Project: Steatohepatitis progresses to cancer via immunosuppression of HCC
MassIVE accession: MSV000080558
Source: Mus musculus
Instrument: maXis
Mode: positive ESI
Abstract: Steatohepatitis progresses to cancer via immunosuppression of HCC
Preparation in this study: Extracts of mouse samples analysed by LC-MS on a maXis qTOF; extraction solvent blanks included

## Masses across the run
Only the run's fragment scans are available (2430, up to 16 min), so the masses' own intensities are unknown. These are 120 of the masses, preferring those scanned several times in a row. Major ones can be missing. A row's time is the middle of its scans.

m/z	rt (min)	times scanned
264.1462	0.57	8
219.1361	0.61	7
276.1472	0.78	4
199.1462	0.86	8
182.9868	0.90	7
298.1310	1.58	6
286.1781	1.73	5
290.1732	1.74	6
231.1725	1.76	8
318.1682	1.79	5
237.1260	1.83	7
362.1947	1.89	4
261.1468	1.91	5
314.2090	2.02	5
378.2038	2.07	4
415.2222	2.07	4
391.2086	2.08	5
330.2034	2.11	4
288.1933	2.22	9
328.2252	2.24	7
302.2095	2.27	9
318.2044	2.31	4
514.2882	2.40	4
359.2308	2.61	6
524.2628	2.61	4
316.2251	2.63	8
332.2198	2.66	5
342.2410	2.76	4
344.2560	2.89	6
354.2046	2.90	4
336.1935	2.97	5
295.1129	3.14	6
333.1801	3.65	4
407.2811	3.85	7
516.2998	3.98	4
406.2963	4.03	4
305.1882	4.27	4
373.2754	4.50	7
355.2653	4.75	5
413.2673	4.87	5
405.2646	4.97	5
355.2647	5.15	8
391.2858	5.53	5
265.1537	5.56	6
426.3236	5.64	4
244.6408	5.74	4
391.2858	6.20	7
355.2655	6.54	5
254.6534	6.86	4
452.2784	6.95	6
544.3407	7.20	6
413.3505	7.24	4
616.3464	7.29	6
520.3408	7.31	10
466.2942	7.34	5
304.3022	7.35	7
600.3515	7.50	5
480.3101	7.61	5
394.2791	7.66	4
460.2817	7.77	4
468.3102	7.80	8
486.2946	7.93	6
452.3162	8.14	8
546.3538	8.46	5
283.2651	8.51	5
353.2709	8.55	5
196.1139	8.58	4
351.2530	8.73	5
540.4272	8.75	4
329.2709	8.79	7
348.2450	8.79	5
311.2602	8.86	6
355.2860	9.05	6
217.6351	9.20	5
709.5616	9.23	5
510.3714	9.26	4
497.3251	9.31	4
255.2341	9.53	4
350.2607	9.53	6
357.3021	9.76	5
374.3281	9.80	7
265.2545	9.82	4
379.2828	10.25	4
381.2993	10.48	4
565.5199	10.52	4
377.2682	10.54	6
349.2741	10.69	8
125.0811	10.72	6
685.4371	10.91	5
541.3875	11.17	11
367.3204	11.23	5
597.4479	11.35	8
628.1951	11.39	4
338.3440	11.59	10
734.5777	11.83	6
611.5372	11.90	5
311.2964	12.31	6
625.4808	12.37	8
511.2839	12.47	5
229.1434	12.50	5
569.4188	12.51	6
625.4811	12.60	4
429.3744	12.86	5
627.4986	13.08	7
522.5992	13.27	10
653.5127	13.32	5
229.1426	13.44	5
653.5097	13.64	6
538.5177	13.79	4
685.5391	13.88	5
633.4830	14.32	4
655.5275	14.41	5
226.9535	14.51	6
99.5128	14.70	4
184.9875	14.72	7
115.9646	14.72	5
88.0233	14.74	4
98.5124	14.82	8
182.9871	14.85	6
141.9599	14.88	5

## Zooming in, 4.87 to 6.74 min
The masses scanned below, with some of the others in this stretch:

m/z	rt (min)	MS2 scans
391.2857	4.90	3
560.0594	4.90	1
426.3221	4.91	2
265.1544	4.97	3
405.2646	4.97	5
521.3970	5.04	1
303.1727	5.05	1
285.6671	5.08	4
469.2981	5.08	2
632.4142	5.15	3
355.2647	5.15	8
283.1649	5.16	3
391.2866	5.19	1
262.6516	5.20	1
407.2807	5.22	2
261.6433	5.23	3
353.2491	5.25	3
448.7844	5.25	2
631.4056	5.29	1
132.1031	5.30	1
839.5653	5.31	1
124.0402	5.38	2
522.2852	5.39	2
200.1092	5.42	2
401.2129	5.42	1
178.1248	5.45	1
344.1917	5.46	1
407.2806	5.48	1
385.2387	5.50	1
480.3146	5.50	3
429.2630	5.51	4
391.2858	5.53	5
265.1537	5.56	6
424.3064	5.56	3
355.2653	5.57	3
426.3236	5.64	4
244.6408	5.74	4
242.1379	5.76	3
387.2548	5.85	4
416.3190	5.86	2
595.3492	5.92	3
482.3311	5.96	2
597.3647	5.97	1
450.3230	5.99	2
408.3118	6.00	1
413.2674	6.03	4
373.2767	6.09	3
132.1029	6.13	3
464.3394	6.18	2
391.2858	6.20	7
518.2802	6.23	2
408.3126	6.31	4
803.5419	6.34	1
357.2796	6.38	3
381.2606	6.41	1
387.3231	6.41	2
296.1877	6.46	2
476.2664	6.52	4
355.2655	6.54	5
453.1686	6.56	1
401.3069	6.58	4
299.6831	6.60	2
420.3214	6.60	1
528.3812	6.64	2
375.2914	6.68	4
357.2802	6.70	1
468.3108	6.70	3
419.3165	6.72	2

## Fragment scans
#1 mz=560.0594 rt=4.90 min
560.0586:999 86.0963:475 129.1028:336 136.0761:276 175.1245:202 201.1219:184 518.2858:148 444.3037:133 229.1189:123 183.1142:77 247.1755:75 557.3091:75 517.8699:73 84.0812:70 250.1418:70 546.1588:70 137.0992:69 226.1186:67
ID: Low-mass fragments fit 86.0963 C5H12N+, 84.0812 C5H10N+. Often a marker: 86.0963 (leucine or isoleucine immonium); isomers are possible. No formula scored well. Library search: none.

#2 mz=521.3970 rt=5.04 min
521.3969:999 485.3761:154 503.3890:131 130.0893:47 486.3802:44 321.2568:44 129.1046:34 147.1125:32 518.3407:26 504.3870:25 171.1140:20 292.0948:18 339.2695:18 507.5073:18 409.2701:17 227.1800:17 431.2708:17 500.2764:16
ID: [M+H]+ of C30H52N2O5; a weak lead is Lys-CDCA, CC(CCC(=O)NC(CCCCN)C(=O)O)C1CCC2C3C(O)CC4CC(O)CCC4(C)C3CCC12C or something close to it. Likely class: Steroids and steroid derivatives.
Chance of each structure for C30H52N2O5 [M+H]+: Lys-CDCA, CC(CCC(=O)NC(CCCCN)C(=O)O)C1CCC2C3C(O)CC4CC(O)CCC4(C)C3CCC12C: 0.09; CC(CCC(=O)NCCCCC(N)C(=O)O)C1CCC2C3C(O)CC4CC(O)CCC4(C)C3CCC12C (in silico): 0.06; CC(CCC(=O)NCCCCCC(=O)NO)C1CCC2C3C(O)CC4CC(O)CCC4(C)C3CCC12C: 0.03; something else: 0.82
Peak formulas, by exact mass: 521.3969: precursor; 503.3890: C30H51N2O4+ (H2O lost); 485.3761: C30H49N2O3+ (2 H2O lost); 409.2701: C22H37N2O5+; 339.2695: C19H35N2O3+; 321.2568: C19H33N2O2+; 227.1800: C17H23+; 171.1140: C8H15N2O2+; 147.1125: C6H15N2O2+

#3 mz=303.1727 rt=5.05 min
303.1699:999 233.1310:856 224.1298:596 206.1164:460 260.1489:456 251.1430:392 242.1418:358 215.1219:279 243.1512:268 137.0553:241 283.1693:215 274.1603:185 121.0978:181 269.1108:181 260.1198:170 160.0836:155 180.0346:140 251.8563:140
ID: Ion formula probably C17H23N2O3+. A better scan would help confirm this.

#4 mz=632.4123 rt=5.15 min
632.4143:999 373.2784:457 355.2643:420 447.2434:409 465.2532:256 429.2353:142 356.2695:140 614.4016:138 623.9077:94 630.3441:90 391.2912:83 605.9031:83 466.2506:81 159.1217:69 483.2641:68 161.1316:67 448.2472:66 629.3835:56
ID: Best formula C36H50FN7O2 as [M+H]+; not identified further.
Peak formulas, by exact mass: 632.4143: precursor; 614.4016: C36H49FN7O+ (H2O lost); 447.2434: C28H32FN2O2+; 429.2353: C28H30FN2O+; 373.2784: C22H34FN4+; 161.1316: C12H17+

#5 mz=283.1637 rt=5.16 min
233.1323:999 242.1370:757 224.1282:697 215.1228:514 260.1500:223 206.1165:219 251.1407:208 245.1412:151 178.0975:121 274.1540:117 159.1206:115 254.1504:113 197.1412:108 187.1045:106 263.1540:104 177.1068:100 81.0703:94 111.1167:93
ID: Ion formula probably C12H24N2NaO4+. A better scan would help confirm this. Some main peaks are unassigned, so the spectrum may be mixed.

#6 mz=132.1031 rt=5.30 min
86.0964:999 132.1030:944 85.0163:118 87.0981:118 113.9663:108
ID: [M+H]+ of C6H13NO2; a weak lead is Leucine, CC(C)CC(N)C(=O)O or something close to it. Likely class: Carboxylic acids and derivatives.
Peak formulas, by exact mass: 132.1030: precursor; 86.0964: C5H12N+ (CH2O2 lost)

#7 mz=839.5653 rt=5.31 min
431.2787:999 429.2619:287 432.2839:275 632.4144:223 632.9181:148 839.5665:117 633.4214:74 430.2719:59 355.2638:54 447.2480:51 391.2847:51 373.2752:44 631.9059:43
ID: Ion formula C48H80NaO10+; adduct and structure open. Likely class: Steroids and steroid derivatives.
Peak formulas, by exact mass: 839.5665: precursor; 633.4214: C38H58NaO6+; 447.2480: C27H36NaO4+

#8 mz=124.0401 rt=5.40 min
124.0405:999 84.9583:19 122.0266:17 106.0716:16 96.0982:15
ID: Ion formula probably C6H6NO2+. A better scan would help confirm this.

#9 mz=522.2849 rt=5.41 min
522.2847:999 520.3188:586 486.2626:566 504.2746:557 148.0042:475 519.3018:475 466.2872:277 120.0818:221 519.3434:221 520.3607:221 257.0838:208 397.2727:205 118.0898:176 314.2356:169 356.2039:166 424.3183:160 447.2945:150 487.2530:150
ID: Ion formula C26H45NNaO6S+; adduct and structure open. A better scan would help confirm this.
Peak formulas, by exact mass: 522.2847: precursor; 504.2746: C26H43NNaO5S+ (H2O lost); 447.2945: C25H44NaO3S+ (CHNO3 lost); 424.3183: C26H43NNaO2+ (H2O4S lost); 314.2356: C17H32NO4+; 120.0818: C8H10N+

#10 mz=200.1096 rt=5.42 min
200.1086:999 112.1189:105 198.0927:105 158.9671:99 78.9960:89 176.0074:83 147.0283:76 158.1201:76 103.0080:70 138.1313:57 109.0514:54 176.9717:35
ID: Ion formula probably C13H14NO+. A better scan would help confirm this.

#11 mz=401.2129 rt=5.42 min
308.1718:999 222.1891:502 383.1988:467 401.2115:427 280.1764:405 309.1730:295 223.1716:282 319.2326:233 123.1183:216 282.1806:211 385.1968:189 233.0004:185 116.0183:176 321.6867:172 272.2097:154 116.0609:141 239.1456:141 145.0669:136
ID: Ion C19H33N2O5S+, likely [M+H]+ of C19H32N2O5S; structure open. A better scan would help confirm this.
Peak formulas, by exact mass: 401.2115: precursor; 383.1988: C19H31N2O4S+ (H2O lost); 308.1718: C17H26NO2S+ (C2H7NO3 lost); 280.1764: C16H26NOS+; 223.1716: C14H23O2+; 123.1183: C9H15+; 116.0183: C4H6NOS+

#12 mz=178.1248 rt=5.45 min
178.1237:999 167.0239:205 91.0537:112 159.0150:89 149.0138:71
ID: Ion formula probably C11H16NO+. A better scan would help confirm this.

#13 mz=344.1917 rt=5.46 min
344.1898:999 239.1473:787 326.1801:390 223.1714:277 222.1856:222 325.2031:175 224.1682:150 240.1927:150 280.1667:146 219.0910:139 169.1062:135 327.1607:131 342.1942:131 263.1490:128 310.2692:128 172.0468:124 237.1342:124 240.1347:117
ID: Ion formula probably C17H30NO4S+. A better scan would help confirm this.
Peak formulas, by exact mass: 344.1898: precursor; 327.1607: C17H27O4S+ (NH3 lost); 326.1801: C17H28NO3S+ (H2O lost); 263.1490: C16H23OS+; 239.1473: C14H23OS+; 237.1342: C14H21OS+; 223.1714: C14H23O2+; 222.1856: C14H24NO+; 169.1062: C10H17S+

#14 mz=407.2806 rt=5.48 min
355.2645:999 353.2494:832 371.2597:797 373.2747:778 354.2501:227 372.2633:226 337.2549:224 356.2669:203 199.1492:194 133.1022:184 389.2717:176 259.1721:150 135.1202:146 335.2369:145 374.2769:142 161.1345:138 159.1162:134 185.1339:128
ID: Ion C24H39O5+, likely [M+H]+ of C24H38O5; structure open.

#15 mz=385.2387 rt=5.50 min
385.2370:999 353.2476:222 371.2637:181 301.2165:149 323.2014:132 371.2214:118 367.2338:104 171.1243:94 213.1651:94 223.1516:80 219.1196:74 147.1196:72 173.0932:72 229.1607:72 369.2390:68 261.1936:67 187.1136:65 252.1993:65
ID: Ion formula probably C24H33O4+. A better scan would help confirm this.

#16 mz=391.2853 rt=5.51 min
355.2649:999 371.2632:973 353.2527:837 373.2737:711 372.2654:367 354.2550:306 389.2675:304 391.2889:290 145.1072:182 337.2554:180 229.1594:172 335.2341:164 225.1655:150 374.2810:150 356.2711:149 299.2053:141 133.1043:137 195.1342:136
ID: Ion formula C24H39O4+; adduct and structure open.

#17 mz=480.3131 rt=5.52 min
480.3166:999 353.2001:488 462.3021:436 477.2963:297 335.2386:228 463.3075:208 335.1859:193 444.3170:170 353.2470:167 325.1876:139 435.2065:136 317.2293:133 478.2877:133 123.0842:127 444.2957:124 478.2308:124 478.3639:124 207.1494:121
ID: Ion formula probably C27H46NO4S+. A better scan would help confirm this.
Peak formulas, by exact mass: 480.3166: precursor; 462.3021: C27H44NO3S+ (H2O lost); 444.2957: C27H42NO2S+ (2 H2O lost); 353.2470: C24H33O2+; 325.1876: C18H29O3S+

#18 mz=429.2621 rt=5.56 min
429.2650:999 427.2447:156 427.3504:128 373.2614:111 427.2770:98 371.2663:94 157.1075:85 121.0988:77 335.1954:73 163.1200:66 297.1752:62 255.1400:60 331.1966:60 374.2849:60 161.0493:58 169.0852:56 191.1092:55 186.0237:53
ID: Elutes with scan 14, and together they fit one molecule, C24H38O5, as [M+H]+ there and [M+Na]+ here. That would make the ion C24H38NaO5+.

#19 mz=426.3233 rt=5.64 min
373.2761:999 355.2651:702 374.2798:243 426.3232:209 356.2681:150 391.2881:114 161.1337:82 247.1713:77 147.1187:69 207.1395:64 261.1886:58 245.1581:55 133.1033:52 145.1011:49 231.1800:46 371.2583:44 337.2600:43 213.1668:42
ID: Tentative: cholic acid (C24H40O5, [M+NH4]+), C1(O)CCC2(C)C(C1)CC(O)C1C2CC(O)C2(C)C(C(C)CCC(=O)O)CCC12, or a close isomer. Belongs to Lipids and lipid-like molecules / Steroids and steroid derivatives.
Peak formulas, by exact mass: 426.3232: precursor; 391.2881: C24H39O4+ (H2O + NH3 lost); 373.2761: C24H37O3+ (2 H2O + NH3 lost); 355.2651: C24H35O2+; 213.1668: C16H21+; 161.1337: C12H17+; 147.1187: C11H15+; 145.1011: C11H13+; 133.1033: C10H13+

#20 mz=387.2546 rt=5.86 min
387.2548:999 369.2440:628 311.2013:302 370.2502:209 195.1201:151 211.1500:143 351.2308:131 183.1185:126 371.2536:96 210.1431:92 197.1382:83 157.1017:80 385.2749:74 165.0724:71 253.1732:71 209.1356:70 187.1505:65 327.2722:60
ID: Ion formula C24H35O4+; adduct and structure open.
Peak formulas, by exact mass: 387.2548: precursor; 369.2440: C24H33O3+ (H2O lost); 351.2308: C24H31O2+ (2 H2O lost); 311.2013: C21H27O2+ (C3H8O2 lost); 211.1500: C16H19+; 209.1356: C16H17+; 187.1505: C14H19+; 183.1185: C14H15+; 165.0724: C13H9+; 157.1017: C12H13+

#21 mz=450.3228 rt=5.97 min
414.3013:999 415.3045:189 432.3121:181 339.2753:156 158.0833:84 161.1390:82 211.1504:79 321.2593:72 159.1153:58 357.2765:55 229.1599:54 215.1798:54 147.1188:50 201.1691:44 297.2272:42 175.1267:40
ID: [M+H]+ of C26H43NO5: Glycoursodeoxycholic acid, CC(CCC(=O)NCC(=O)O)C1CCC2C3C(O)CC4CC(O)CCC4(C)C3CCC12C, or an isomer much like it. Likely class: Steroids and steroid derivatives.
Peak formulas, by exact mass: 432.3121: C26H42NO4+ (H2O lost); 414.3013: C26H40NO3+ (2 H2O lost); 357.2765: C24H37O2+ (C2H7NO3 lost); 321.2593: C24H33+; 229.1599: C16H21O+; 215.1798: C16H23+; 211.1504: C16H19+; 158.0833: C7H12NO3+; 147.1188: C11H15+

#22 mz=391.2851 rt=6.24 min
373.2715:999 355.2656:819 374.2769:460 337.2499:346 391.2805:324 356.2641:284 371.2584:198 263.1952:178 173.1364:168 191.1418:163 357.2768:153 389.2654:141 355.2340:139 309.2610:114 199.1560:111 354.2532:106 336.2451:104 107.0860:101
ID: Ion formula C24H39O4+; adduct and structure open. Likely class: Steroids and steroid derivatives.
Peak formulas, by exact mass: 373.2715: C24H37O3+ (H2O lost); 355.2656: C24H35O2+ (2 H2O lost); 309.2610: C23H33+; 191.1418: C13H19O+; 107.0860: C8H11+

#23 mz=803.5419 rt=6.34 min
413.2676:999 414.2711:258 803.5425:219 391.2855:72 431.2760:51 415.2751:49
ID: Ion formula C48H76NaO8+; adduct and structure open. Likely class: Steroids and steroid derivatives.

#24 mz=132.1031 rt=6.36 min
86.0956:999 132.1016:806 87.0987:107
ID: Ion C6H14NO2+, likely [M+H]+ of C6H13NO2; structure open. Likely class: Carboxylic acids and derivatives.
Chance of each structure for C6H13NO2 [M+H]+: 2-(propylamino)propanoic acid, CCCNC(C)C(=O)O: 0.07; Leucine, CC(C)CC(N)C(=O)O: 0.07; something else: 0.86
Peak formulas, by exact mass: 132.1016: precursor; 86.0956: C5H12N+ (CH2O2 lost)

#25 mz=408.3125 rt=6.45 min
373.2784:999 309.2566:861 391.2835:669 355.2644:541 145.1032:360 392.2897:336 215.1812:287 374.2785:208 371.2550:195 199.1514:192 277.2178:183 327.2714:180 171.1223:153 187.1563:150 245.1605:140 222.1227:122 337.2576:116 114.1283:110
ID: Likely 12-Ketolithocholic acid, CC(CCC(=O)O)C1CCC2C3CCC4CC(O)CCC4(C)C3CC(=O)C12C or a close isomer (C24H38O4, [M+NH4]+). Likely class: Steroids and steroid derivatives.
Chance of each structure for C24H38O4 [M+NH4]+: 12-Ketolithocholic acid, CC(CCC(=O)O)C1CCC2C3CCC4CC(O)CCC4(C)C3CC(=O)C12C: 0.44; 3a,7k-chenodeoxy-cholic-acid, CC(CCC(=O)O)C1CCC2C3C(=O)CC4CC(O)CCC4(C)C3CCC12C: 0.07; 3beta-Hydroxy-11-oxo-5beta-cholan-24-oic Acid, CC(CCC(=O)O)C1CCC2C3CCC4CC(O)CCC4(C)C3C(=O)CC12C: 0.04; CC(CCC(=O)O)C1CCC2C3CCC4CCCCC4(C)C3C(=O)C(O)C12C: 0.03; something else: 0.42
Peak formulas, by exact mass: 391.2835: C24H39O4+ (NH3 lost); 373.2784: C24H37O3+ (H2O + NH3 lost); 355.2644: C24H35O2+ (2 H2O + NH3 lost); 337.2576: C24H33O+; 327.2714: C23H35O+; 309.2566: C23H33+; 277.2178: C18H29O2+; 215.1812: C16H23+; 145.1032: C11H13+

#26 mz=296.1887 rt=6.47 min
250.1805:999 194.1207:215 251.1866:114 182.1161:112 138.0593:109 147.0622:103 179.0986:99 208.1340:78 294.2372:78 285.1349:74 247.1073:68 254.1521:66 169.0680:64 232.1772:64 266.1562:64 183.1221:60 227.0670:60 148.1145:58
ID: Ion C16H26NO4+, likely [M+H]+ of C16H25NO4; structure open. Likely class: Carboxylic acids and derivatives.
Peak formulas, by exact mass: 250.1805: C15H24NO2+ (CH2O2 lost); 208.1340: C12H18NO2+ (C4H8O2 lost); 148.1145: C10H14N+

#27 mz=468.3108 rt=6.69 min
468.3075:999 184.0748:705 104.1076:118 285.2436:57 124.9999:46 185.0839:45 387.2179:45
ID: Fragments are those of a lysophosphatidylcholine. Mass fits LPC 14:0, C22H46NO7P, as [M+H]+.
Peak formulas, by exact mass: 468.3075: precursor; 285.2436: C17H33O3+; 124.9999: C2H6O4P+; 104.1076: C5H14NO+

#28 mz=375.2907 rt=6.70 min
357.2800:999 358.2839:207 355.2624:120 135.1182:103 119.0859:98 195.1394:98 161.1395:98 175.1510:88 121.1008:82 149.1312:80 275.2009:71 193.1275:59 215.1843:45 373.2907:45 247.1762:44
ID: Ion formula C24H39O3+; adduct and structure open. Likely class: Steroids and steroid derivatives.
Peak formulas, by exact mass: 357.2800: C24H37O2+ (H2O lost); 275.2009: C18H27O2+; 195.1394: C12H19O2+; 135.1182: C10H15+; 121.1008: C9H13+; 119.0859: C9H11+

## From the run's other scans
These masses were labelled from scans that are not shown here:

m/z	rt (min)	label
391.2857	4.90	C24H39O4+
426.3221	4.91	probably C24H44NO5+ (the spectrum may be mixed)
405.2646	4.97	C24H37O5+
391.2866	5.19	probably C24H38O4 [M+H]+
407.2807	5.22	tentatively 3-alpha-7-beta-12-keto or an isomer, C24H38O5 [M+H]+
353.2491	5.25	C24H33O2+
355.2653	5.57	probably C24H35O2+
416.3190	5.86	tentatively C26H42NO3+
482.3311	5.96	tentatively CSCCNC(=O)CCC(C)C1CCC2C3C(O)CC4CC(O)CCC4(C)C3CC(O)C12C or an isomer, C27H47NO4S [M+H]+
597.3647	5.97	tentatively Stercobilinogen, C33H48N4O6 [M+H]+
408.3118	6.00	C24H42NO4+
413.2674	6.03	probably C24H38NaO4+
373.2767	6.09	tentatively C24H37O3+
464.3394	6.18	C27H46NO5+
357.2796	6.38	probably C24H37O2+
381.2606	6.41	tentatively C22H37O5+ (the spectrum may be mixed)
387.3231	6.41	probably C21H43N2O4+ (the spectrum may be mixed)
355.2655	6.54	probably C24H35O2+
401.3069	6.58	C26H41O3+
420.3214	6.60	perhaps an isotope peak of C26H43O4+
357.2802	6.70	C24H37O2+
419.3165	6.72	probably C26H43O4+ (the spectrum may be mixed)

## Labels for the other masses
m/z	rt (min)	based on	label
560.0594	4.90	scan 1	unlabelled
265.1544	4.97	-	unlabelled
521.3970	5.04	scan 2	tentatively Lys-CDCA or an isomer, C30H52N2O5 [M+H]+
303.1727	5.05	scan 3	tentatively C17H23N2O3+
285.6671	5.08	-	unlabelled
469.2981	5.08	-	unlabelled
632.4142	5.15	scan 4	probably C36H50FN7O2 [M+H]+
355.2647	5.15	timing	probably [M+H-2H2O]+ of the molecule that gives 391.2866 (C24H38O4)
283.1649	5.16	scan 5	tentatively C12H24N2NaO4+ (the spectrum may be mixed)
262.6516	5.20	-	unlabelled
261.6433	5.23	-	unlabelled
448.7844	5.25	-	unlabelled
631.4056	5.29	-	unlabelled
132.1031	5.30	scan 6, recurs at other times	tentatively Leucine or an isomer, C6H13NO2 [M+H]+ (perhaps background, or a peak's tail)
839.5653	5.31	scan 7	C48H80NaO10+
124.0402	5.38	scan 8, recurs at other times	tentatively C6H6NO2+ (perhaps background, or a peak's tail)
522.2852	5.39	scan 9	probably C26H45NNaO6S+
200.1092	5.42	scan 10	tentatively C13H14NO+
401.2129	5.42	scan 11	probably C19H32N2O5S [M+H]+
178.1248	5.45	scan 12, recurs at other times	tentatively C11H16NO+ (perhaps background, or a peak's tail)
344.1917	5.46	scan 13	tentatively C17H30NO4S+
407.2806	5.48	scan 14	probably C24H38O5 [M+H]+
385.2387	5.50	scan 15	tentatively C24H33O4+
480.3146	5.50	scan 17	tentatively C27H46NO4S+
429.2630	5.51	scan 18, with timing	probably [M+Na]+ of the molecule that gives 407.2806 (C24H38O5)
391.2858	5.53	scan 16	probably C24H39O4+
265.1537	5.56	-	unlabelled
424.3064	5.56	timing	probably [M+NH4]+ of the molecule that gives 407.2806 (C24H38O5)
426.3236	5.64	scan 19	tentatively cholic acid or an isomer, C24H40O5 [M+NH4]+
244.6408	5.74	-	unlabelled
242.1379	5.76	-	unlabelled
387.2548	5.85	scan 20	C24H35O4+
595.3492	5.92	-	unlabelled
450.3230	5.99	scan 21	Glycoursodeoxycholic acid or an isomer, C26H43NO5 [M+H]+
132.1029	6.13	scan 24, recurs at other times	probably C6H13NO2 [M+H]+ (perhaps background, or a peak's tail)
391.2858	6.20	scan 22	C24H39O4+
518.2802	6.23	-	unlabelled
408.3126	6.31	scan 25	likely 12-Ketolithocholic acid or an isomer, C24H38O4 [M+NH4]+
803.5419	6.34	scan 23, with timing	probably [2M+Na]+ of the molecule that gives 408.3126 (likely 12-Ketolithocholic acid or an isomer)
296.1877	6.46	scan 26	probably C16H25NO4 [M+H]+
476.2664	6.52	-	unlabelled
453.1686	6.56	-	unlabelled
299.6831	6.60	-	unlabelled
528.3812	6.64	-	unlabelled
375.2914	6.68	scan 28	C24H39O3+
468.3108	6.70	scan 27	LPC 14:0, C22H46NO7P [M+H]+

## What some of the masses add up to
- At 5.19 min, 2 masses probably come from one molecule, C24H38O4: 391.2866 [M+H]+ and 355.2647 [M+H-2H2O]+.
- At 5.48 min, 3 masses probably come from one molecule, C24H38O5: 407.2806 [M+H]+, 429.2630 [M+Na]+ and 424.3064 [M+NH4]+.
- At 6.31 min, 2 masses probably come from one molecule, likely 12-Ketolithocholic acid or an isomer (C24H38O4): 408.3126 [M+NH4]+ and 803.5419 [2M+Na]+.